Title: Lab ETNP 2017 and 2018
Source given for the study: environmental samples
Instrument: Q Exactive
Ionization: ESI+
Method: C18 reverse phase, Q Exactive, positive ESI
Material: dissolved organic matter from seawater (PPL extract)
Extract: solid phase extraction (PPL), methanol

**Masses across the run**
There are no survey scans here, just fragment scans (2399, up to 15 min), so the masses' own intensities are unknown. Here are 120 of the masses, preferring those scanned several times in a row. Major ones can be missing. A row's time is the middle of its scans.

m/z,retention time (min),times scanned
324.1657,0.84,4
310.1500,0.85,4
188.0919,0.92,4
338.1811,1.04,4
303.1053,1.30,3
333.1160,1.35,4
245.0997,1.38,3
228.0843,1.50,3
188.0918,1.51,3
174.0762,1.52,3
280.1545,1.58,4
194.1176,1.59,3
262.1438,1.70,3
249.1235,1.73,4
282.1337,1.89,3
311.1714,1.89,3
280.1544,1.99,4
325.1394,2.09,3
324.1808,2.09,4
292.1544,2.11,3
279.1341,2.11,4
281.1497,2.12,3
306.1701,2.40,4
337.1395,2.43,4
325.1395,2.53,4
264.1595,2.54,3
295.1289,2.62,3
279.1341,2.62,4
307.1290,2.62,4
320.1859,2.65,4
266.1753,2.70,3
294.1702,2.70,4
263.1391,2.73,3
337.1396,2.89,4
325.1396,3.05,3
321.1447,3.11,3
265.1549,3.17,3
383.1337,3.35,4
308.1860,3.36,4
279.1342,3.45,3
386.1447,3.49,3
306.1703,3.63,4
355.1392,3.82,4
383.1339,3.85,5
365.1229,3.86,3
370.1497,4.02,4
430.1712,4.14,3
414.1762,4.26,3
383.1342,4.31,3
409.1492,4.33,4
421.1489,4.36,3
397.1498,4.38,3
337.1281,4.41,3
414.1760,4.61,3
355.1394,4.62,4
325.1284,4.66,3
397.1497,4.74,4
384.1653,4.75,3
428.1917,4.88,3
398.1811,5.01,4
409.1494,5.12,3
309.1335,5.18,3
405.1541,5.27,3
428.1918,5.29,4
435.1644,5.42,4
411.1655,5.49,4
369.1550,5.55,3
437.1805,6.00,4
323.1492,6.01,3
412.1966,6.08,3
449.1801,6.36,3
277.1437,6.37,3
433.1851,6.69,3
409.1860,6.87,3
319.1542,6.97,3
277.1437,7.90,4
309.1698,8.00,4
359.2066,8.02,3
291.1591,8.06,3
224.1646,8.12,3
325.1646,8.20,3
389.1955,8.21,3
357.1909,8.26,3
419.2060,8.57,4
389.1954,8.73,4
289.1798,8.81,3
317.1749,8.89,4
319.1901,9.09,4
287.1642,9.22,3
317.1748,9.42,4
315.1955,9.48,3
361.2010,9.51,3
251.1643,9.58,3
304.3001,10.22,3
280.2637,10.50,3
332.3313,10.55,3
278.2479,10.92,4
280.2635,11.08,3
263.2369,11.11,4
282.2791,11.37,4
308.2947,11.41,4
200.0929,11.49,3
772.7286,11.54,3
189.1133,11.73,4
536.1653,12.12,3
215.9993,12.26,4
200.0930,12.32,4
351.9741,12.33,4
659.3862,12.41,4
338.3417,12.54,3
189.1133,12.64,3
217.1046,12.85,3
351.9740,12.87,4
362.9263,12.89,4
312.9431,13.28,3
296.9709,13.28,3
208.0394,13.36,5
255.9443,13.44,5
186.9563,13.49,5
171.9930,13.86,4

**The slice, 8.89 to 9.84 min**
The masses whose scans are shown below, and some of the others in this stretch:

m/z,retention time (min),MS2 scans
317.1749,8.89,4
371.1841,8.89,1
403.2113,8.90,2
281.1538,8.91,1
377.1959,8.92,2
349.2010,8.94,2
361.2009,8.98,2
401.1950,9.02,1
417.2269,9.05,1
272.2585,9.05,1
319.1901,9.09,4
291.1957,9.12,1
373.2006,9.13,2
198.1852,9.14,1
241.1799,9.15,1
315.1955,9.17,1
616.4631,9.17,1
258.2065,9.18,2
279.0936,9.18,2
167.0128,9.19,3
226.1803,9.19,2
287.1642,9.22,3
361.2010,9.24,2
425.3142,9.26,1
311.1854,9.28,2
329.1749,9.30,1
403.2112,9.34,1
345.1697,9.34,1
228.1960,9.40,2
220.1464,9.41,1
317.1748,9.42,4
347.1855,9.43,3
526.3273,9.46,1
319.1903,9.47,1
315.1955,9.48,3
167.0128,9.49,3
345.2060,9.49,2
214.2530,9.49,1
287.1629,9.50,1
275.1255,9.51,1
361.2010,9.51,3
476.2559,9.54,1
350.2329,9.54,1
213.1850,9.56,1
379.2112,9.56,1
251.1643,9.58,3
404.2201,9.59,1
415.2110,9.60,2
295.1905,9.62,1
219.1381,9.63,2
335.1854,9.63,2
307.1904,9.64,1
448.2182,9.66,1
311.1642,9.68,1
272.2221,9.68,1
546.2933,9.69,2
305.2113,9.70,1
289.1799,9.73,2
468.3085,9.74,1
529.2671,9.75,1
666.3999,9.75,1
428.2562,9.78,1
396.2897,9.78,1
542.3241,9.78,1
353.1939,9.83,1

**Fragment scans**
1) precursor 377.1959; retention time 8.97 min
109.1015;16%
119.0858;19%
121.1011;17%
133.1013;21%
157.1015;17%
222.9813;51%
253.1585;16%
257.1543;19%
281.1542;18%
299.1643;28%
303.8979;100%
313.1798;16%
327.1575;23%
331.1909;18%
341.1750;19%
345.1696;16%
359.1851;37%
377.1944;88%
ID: Likely formula C21H28O6 ([M+H]+, ion C21H29O6+). Likely class: Prenol lipids.
Peaks:
- 109.1015 C8H13+
- 119.0858 C9H11+
- 121.1011 C9H13+
- 133.1013 C10H13+
- 157.1015 C12H13+
- 253.1585 C18H21O+
- 257.1543 C17H21O2+
- 281.1542 C19H21O2+
- 299.1643 C19H23O3+ (loss of C2H6O3)
- 313.1798 C20H25O3+ (loss of CH2O2 + H2O)
- 331.1909 C20H27O4+ (loss of CH2O2)
- 341.1750 C21H25O4+ (loss of 2 H2O)
- 345.1696 C20H25O5+ (loss of CH4O)
- 359.1851 C21H27O5+ (loss of H2O)
- 377.1944 C21H29O6+ (precursor)

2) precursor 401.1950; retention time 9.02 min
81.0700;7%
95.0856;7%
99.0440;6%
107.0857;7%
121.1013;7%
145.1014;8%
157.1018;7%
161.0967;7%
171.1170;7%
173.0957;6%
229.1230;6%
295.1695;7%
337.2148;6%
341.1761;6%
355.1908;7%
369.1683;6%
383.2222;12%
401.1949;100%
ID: Ion formula probably C23H29O6+. This scan alone may not settle the call.
Peaks:
- 81.0700 C6H9+
- 95.0856 C7H11+
- 99.0440 C5H7O2+
- 107.0857 C8H11+
- 121.1013 C9H13+
- 145.1014 C11H13+
- 157.1018 C12H13+
- 161.0967 C11H13O+
- 171.1170 C13H15+
- 173.0957 C12H13O+
- 229.1230 C15H17O2+
- 295.1695 C20H23O2+
- 341.1761 C21H25O4+ (loss of C2H4O2)
- 355.1908 C22H27O4+ (loss of CH2O2)
- 401.1949 C23H29O6+ (precursor)

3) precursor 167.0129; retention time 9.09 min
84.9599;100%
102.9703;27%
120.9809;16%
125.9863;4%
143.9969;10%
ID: Likely inorganic or metal-containing ion.

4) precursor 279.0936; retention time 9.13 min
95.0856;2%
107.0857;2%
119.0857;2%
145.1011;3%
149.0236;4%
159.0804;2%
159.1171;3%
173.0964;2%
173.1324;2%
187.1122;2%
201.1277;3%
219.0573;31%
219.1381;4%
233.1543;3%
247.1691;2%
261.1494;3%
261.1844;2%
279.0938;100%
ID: Composition C18H16OP+; not identified further. This scan alone may not settle the call.

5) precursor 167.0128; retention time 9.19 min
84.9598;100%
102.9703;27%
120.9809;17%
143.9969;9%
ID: Likely inorganic or metal-containing ion.

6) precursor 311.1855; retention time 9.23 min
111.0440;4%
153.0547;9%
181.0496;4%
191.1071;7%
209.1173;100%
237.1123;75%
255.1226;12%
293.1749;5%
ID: Likely formula C17H26O5 ([M+H]+, ion C17H27O5+).
Peaks:
- 111.0440 C6H7O2+
- 153.0547 C8H9O3+
- 181.0496 C9H9O4+
- 191.1071 C12H15O2+
- 209.1173 C12H17O3+
- 237.1123 C13H17O4+ (loss of C4H10O)
- 255.1226 C13H19O5+ (loss of C4H8)
- 293.1749 C17H25O4+ (loss of H2O)

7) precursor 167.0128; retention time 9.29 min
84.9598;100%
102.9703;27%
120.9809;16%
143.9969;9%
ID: Likely inorganic or metal-containing ion.

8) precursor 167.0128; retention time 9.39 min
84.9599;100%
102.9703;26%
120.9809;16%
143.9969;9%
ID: Likely inorganic or metal-containing ion.

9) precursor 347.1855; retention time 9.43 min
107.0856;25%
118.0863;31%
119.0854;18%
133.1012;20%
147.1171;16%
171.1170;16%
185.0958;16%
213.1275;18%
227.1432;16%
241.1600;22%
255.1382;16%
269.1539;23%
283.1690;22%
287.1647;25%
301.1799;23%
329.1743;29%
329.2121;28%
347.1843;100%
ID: Composition C20H27O5+; not identified further.
Peaks:
- 107.0856 C8H11+
- 119.0854 C9H11+
- 133.1012 C10H13+
- 147.1171 C11H15+
- 171.1170 C13H15+
- 185.0958 C13H13O+
- 213.1275 C15H17O+
- 227.1432 C16H19O+
- 255.1382 C17H19O2+ (loss of C3H8O3)
- 269.1539 C18H21O2+ (loss of C2H6O3)
- 283.1690 C19H23O2+ (loss of CH2O2 + H2O)
- 287.1647 C18H23O3+ (loss of C2H4O2)
- 301.1799 C19H25O3+ (loss of CH2O2)
- 329.1743 C20H25O4+ (loss of H2O)
- 347.1843 C20H27O5+ (precursor)

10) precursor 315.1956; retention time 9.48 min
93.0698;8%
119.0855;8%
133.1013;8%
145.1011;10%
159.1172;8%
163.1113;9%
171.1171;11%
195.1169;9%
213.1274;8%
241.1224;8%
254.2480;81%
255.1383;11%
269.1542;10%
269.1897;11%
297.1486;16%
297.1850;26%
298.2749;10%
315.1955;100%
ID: Composition C20H27O3+; not identified further.

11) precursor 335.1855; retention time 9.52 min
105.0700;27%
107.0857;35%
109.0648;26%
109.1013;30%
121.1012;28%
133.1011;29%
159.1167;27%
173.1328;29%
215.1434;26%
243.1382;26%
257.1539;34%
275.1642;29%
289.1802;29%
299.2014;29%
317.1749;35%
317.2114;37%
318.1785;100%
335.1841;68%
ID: Composition C19H27O5+; not identified further.
Peaks:
- 105.0700 C8H9+
- 107.0857 C8H11+
- 109.0648 C7H9O+
- 109.1013 C8H13+
- 121.1012 C9H13+
- 133.1011 C10H13+
- 159.1167 C12H15+
- 173.1328 C13H17+
- 215.1434 C15H19O+
- 243.1382 C16H19O2+ (loss of C3H8O3)
- 257.1539 C17H21O2+ (loss of C2H6O3)
- 275.1642 C17H23O3+ (loss of C2H4O2)
- 289.1802 C18H25O3+ (loss of CH2O2)
- 317.1749 C19H25O4+ (loss of H2O)
- 335.1841 C19H27O5+ (precursor)

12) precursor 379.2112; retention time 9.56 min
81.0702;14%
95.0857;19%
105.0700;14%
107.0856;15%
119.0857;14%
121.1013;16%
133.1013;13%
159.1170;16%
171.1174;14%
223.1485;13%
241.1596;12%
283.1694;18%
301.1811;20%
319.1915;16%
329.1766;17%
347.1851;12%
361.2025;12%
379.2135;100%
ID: Likely formula C21H30O6 ([M+H]+, ion C21H31O6+).
Peaks:
- 81.0702 C6H9+
- 95.0857 C7H11+
- 105.0700 C8H9+
- 107.0856 C8H11+
- 119.0857 C9H11+
- 121.1013 C9H13+
- 133.1013 C10H13+
- 159.1170 C12H15+
- 171.1174 C13H15+
- 241.1596 C17H21O+
- 283.1694 C19H23O2+
- 301.1811 C19H25O3+ (loss of C2H6O3)
- 319.1915 C19H27O4+ (loss of C2H4O2)
- 347.1851 C20H27O5+ (loss of CH4O)
- 361.2025 C21H29O5+ (loss of H2O)
- 379.2135 C21H31O6+ (precursor)

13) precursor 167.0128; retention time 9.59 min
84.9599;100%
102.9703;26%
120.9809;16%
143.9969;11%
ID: Likely inorganic or metal-containing ion.

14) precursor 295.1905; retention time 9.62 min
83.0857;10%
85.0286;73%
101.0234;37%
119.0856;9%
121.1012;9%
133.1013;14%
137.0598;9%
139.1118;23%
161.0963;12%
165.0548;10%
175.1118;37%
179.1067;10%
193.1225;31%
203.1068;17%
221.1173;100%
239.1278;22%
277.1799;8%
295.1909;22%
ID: Likely formula C17H26O4 ([M+H]+, ion C17H27O4+).
Peaks:
- 83.0857 C6H11+
- 85.0286 C4H5O2+
- 101.0234 C4H5O3+
- 119.0856 C9H11+
- 121.1012 C9H13+
- 133.1013 C10H13+
- 137.0598 C8H9O2+
- 139.1118 C9H15O+
- 161.0963 C11H13O+
- 165.0548 C9H9O3+
- 175.1118 C12H15O+
- 179.1067 C11H15O2+
- 193.1225 C12H17O2+
- 221.1173 C13H17O3+ (loss of C4H10O)
- 239.1278 C13H19O4+ (loss of C4H8)
- 277.1799 C17H25O3+ (loss of H2O)
- 295.1909 C17H27O4+ (precursor)

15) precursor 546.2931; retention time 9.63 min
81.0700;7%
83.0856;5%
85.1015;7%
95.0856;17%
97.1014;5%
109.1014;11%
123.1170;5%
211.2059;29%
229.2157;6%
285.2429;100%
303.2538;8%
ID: A weak lead: SQMG 14:0, C23H44O11S, [M+NH4]+.
Peaks:
- 81.0700 C6H9+
- 83.0856 C6H11+
- 85.1015 C6H13+
- 95.0856 C7H11+
- 97.1014 C7H13+
- 109.1014 C8H13+
- 123.1170 C9H15+
- 211.2059 C14H27O+
- 229.2157 C14H29O2+
- 285.2429 C17H33O3+
- 303.2538 C17H35O4+

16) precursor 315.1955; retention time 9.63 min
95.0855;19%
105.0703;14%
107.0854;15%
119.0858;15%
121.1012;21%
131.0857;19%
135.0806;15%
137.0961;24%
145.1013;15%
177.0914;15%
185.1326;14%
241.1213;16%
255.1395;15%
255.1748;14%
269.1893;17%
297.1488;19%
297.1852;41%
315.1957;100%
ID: Composition C20H27O3+; not identified further.
Peaks:
- 95.0855 C7H11+
- 105.0703 C8H9+
- 107.0854 C8H11+
- 119.0858 C9H11+
- 121.1012 C9H13+
- 131.0857 C10H11+
- 135.0806 C9H11O+
- 137.0961 C9H13O+
- 145.1013 C11H13+
- 177.0914 C11H13O2+
- 185.1326 C14H17+
- 255.1748 C18H23O+ (loss of C2H4O2)
- 269.1893 C19H25O+ (loss of CH2O2)
- 297.1852 C20H25O2+ (loss of H2O)
- 315.1957 C20H27O3+ (precursor)

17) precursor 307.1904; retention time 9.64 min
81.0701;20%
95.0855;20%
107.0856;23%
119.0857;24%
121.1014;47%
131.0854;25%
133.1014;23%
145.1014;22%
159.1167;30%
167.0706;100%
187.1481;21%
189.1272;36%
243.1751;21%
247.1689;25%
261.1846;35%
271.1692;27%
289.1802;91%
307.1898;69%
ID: Level 3: related to the [M+H]+ ion of parthenolide, C=C1C(=O)OC2C1CCC(C)=CCCC1(C)OC21, with +C3H6O (+58.0419 Da). Likely C18H26O4, observed as [M+H]+. The link is tentative.
Peaks:
- 81.0701 C6H9+
- 95.0855 C7H11+
- 107.0856 C8H11+
- 119.0857 C9H11+
- 121.1014 C9H13+
- 131.0854 C10H11+
- 133.1014 C10H13+
- 145.1014 C11H13+
- 159.1167 C12H15+
- 187.1481 C14H19+
- 189.1272 C13H17O+
- 243.1751 C17H23O+ (loss of CH2O2 + H2O)
- 247.1689 C16H23O2+ (loss of C2H4O2)
- 261.1846 C17H25O2+ (loss of CH2O2)
- 271.1692 C18H23O2+ (loss of 2 H2O)
- 289.1802 C18H25O3+ (loss of H2O)
- 307.1898 C18H27O4+ (precursor)

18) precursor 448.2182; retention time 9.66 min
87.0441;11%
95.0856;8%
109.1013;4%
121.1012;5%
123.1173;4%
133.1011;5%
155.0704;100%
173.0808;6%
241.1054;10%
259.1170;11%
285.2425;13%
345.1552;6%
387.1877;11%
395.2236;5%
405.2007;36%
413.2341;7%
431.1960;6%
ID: Composition C20H34NO10+; not identified further.
Peaks:
- 87.0441 C4H7O2+
- 95.0856 C7H11+
- 109.1013 C8H13+
- 121.1012 C9H13+
- 123.1173 C9H15+
- 133.1011 C10H13+
- 155.0704 C8H11O3+
- 173.0808 C8H13O4+
- 259.1170 C12H19O6+
- 285.2425 C17H33O3+
- 345.1552 C16H25O8+
- 387.1877 C18H29NO8+•
- 405.2007 C18H31NO9+•

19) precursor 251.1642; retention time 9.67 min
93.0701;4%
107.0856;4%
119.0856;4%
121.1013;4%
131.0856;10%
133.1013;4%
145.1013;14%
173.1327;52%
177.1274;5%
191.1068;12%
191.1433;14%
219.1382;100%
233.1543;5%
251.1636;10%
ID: Likely formula C15H22O3 ([M+H]+, ion C15H23O3+).
Peaks:
- 93.0701 C7H9+
- 107.0856 C8H11+
- 119.0856 C9H11+
- 121.1013 C9H13+
- 131.0856 C10H11+
- 133.1013 C10H13+
- 145.1013 C11H13+
- 173.1327 C13H17+ (loss of C2H6O3)
- 177.1274 C12H17O+ (loss of C3H6O2)
- 191.1068 C12H15O2+ (loss of C3H8O)
- 191.1433 C13H19O+ (loss of C2H4O2)
- 219.1382 C14H19O2+ (loss of CH4O)
- 233.1543 C15H21O2+ (loss of H2O)
- 251.1636 C15H23O3+ (precursor)

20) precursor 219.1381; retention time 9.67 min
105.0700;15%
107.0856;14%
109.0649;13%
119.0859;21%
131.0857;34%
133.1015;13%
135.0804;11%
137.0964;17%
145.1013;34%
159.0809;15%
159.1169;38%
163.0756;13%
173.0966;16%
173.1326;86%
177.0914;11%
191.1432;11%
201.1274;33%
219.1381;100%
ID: Composition C14H19O2+; not identified further.
Peaks:
- 105.0700 C8H9+
- 107.0856 C8H11+
- 109.0649 C7H9O+
- 119.0859 C9H11+
- 131.0857 C10H11+ (loss of C4H8O2)
- 133.1015 C10H13+ (loss of C4H6O2)
- 135.0804 C9H11O+ (loss of C5H8O)
- 137.0964 C9H13O+ (loss of C5H6O)
- 145.1013 C11H13+ (loss of C3H6O2)
- 159.0809 C11H11O+ (loss of C3H8O)
- 159.1169 C12H15+ (loss of C2H4O2)
- 163.0756 C10H11O2+ (loss of C4H8)
- 173.0966 C12H13O+ (loss of C2H6O)
- 173.1326 C13H17+ (loss of CH2O2)
- 177.0914 C11H13O2+ (loss of C3H6)
- 191.1432 C13H19O+ (loss of CO)
- 201.1274 C14H17O+ (loss of H2O)
- 219.1381 C14H19O2+ (precursor)

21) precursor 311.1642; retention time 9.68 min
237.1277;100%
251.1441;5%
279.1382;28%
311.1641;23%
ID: Composition C20H23O3+; not identified further.
Peaks:
- 237.1277 C17H17O+ (loss of C3H6O2)
- 251.1441 C18H19O+ (loss of C2H4O2)
- 279.1382 C19H19O2+ (loss of CH4O)
- 311.1641 C20H23O3+ (precursor)

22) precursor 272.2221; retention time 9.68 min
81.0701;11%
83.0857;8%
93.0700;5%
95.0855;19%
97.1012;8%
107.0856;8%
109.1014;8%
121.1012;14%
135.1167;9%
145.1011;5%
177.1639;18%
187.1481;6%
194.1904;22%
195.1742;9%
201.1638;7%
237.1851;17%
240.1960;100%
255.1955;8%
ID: Composition C15H30NO3+; not identified further.
Peaks:
- 81.0701 C6H9+
- 83.0857 C6H11+
- 93.0700 C7H9+
- 95.0855 C7H11+
- 97.1012 C7H13+
- 107.0856 C8H11+
- 109.1014 C8H13+
- 121.1012 C9H13+
- 135.1167 C10H15+
- 145.1011 C11H13+
- 177.1639 C13H21+
- 187.1481 C14H19+
- 194.1904 C13H24N+ (loss of C2H6O3)
- 195.1742 C13H23O+ (loss of C2H7NO2)
- 201.1638 C15H21+
- 237.1851 C15H25O2+ (loss of H2O + NH3)
- 240.1960 C14H26NO2+ (loss of CH4O)
- 255.1955 C15H27O3+ (loss of NH3)

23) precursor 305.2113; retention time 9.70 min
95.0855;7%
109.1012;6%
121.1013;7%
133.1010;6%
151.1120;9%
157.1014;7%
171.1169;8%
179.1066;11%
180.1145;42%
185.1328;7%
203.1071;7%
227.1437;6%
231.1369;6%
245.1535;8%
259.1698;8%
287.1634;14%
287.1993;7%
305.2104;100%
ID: Composition C19H29O3+; not identified further.
Peaks:
- 95.0855 C7H11+
- 109.1012 C8H13+
- 121.1013 C9H13+
- 133.1010 C10H13+
- 151.1120 C10H15O+
- 157.1014 C12H13+
- 171.1169 C13H15+
- 179.1066 C11H15O2+
- 180.1145 C11H16O2+•
- 185.1328 C14H17+
- 203.1071 C13H15O2+
- 227.1437 C16H19O+
- 245.1535 C16H21O2+ (loss of C3H8O)
- 259.1698 C17H23O2+ (loss of C2H6O)
- 305.2104 C19H29O3+ (precursor)

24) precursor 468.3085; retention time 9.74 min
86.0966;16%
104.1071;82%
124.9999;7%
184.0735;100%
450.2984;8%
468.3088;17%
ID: LPC 14:0, C22H46NO7P, [M+H]+; lysophosphatidylcholine by its class-specific fragments. The spectrum gives chain length, not branching or attachment site.
Peaks:
- 86.0966 C5H12N+
- 104.1071 C5H14NO+
- 124.9999 C2H6O4P+
- 184.0735 C5H15NO4P+
- 450.2984 C22H45NO6P+ (loss of H2O)
- 468.3088 C22H47NO7P+ (precursor)

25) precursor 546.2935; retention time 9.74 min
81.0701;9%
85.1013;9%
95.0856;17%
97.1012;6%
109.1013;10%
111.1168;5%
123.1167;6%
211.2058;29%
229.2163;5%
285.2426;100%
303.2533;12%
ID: A weak lead: SQMG 14:0, C23H44O11S, [M+NH4]+.
Peaks:
- 81.0701 C6H9+
- 85.1013 C6H13+
- 95.0856 C7H11+
- 97.1012 C7H13+
- 109.1013 C8H13+
- 111.1168 C8H15+
- 123.1167 C9H15+
- 211.2058 C14H27O+
- 229.2163 C14H29O2+
- 285.2426 C17H33O3+
- 303.2533 C17H35O4+

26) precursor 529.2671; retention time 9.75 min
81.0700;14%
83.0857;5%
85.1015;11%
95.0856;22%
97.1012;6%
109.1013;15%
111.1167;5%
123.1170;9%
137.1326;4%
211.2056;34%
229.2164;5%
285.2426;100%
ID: Appears at about the same time as scan 15, and together they fit one molecule, C23H44O11S, as [M+NH4]+ there and [M+H]+ here. Likely the lipid SQMG 14:0 (C23H44O11S, [M+H]+).
Peaks:
- 81.0700 C6H9+
- 83.0857 C6H11+
- 85.1015 C6H13+
- 95.0856 C7H11+
- 97.1012 C7H13+
- 109.1013 C8H13+
- 111.1167 C8H15+
- 123.1170 C9H15+
- 137.1326 C10H17+
- 211.2056 C14H27O+
- 229.2164 C14H29O2+
- 285.2426 C17H33O3+

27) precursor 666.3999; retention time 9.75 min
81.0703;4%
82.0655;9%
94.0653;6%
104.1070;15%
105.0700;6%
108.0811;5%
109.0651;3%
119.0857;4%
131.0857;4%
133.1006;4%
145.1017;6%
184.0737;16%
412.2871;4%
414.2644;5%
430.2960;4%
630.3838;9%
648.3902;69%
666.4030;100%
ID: Likely formula C39H55NO8 ([M+H]+, ion C39H56NO8+).
Peaks:
- 81.0703 C6H9+
- 82.0655 C5H8N+
- 94.0653 C6H8N+
- 104.1070 C5H14NO+
- 105.0700 C8H9+
- 108.0811 C7H10N+
- 109.0651 C7H9O+
- 119.0857 C9H11+
- 131.0857 C10H11+
- 133.1006 C10H13+
- 145.1017 C11H13+
- 414.2644 C25H36NO4+
- 430.2960 C26H40NO4+
- 648.3902 C39H54NO7+ (loss of H2O)
- 666.4030 C39H56NO8+ (precursor)

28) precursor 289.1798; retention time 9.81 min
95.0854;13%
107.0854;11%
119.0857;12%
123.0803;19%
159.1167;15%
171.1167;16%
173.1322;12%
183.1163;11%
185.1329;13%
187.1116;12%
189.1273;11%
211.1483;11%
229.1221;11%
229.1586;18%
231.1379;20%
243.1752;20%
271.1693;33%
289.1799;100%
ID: Composition C18H25O3+; not identified further.
Peaks:
- 95.0854 C7H11+
- 107.0854 C8H11+
- 119.0857 C9H11+
- 123.0803 C8H11O+
- 159.1167 C12H15+
- 171.1167 C13H15+
- 173.1322 C13H17+
- 183.1163 C14H15+
- 185.1329 C14H17+
- 187.1116 C13H15O+
- 189.1273 C13H17O+
- 211.1483 C16H19+ (loss of C2H6O3)
- 229.1221 C15H17O2+ (loss of C3H8O)
- 229.1586 C16H21O+ (loss of C2H4O2)
- 231.1379 C15H19O2+ (loss of C3H6O)
- 243.1752 C17H23O+ (loss of CH2O2)
- 271.1693 C18H23O2+ (loss of H2O)
- 289.1799 C18H25O3+ (precursor)

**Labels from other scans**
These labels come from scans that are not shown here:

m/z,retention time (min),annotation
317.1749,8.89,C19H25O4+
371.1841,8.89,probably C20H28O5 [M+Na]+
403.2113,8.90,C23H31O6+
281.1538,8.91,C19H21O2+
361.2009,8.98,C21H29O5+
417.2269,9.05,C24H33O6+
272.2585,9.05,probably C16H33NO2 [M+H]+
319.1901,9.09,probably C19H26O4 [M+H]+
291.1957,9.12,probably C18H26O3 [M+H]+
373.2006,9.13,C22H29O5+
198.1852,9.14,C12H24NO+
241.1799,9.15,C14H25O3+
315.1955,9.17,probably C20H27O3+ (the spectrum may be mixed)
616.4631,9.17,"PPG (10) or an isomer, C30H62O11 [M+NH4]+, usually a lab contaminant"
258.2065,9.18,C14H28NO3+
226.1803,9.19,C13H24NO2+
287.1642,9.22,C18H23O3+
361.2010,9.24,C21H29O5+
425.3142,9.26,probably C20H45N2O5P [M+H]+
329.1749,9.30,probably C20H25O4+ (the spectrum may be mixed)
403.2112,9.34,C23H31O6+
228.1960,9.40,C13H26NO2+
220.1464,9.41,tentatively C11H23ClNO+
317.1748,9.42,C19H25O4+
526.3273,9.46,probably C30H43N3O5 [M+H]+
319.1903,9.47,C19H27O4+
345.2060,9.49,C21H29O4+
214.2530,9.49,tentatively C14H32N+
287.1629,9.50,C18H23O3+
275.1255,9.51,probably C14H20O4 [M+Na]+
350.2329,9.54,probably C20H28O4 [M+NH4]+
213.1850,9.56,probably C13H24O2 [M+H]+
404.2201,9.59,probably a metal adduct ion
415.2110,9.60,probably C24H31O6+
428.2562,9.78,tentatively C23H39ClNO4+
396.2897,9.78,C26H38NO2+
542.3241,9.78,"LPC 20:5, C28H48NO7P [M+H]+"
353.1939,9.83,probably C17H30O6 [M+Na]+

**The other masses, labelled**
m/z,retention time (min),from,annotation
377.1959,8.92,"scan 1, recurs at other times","probably C21H28O6 [M+H]+ (perhaps background, or a peak's tail)"
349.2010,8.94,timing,probably [M+H]+ of the molecule that gives 371.1841 (C20H28O5)
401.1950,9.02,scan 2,tentatively C23H29O6+
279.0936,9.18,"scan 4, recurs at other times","probably C18H16OP+ (perhaps background, or a peak's tail)"
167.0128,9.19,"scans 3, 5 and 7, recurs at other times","probably an inorganic or metal-containing ion (perhaps background, or a peak's tail)"
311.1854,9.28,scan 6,probably C17H26O5 [M+H]+
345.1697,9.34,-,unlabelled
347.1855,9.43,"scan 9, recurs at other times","C20H27O5+ (perhaps background, or a peak's tail)"
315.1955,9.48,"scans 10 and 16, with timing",probably [M+H-H2O]+ of the molecule that gives 350.2329 (C20H28O4)
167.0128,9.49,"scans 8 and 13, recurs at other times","probably an inorganic or metal-containing ion (perhaps background, or a peak's tail)"
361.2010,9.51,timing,probably [M+H-H2O]+ of the molecule that gives 379.2112 (C21H30O6)
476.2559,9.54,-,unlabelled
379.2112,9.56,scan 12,probably C21H30O6 [M+H]+
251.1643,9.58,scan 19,probably C15H22O3 [M+H]+
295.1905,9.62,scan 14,probably C17H26O4 [M+H]+
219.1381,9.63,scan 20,C14H19O2+
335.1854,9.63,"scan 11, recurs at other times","C19H27O5+ (perhaps background, or a peak's tail)"
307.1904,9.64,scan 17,probably C18H26O4 [M+H]+
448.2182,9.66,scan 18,C20H34NO10+
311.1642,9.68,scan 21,C20H23O3+
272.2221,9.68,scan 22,C15H30NO3+
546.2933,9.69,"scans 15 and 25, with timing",probably [M+NH4]+ of the molecule that gives 529.2671 (likely SQMG 14:0)
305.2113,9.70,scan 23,C19H29O3+
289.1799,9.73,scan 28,C18H25O3+
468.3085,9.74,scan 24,"LPC 14:0, C22H46NO7P [M+H]+"
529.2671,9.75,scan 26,"likely SQMG 14:0, C23H44O11S [M+H]+"
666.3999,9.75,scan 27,probably C39H55NO8 [M+H]+

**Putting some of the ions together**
- At 8.89 min, 2 masses probably come from one molecule, C20H28O5: 371.1841 [M+Na]+ and 349.2010 [M+H]+.
- At 9.54 min, 2 masses probably come from one molecule, C20H28O4: 350.2329 [M+NH4]+ and 315.1955 [M+H-H2O]+.
- At 9.56 min, 2 masses probably come from one molecule, C21H30O6: 379.2112 [M+H]+ and 361.2010 [M+H-H2O]+.
- At 9.75 min, 2 masses probably come from one molecule, likely SQMG 14:0 (C23H44O11S): 529.2671 [M+H]+ and 546.2933 [M+NH4]+.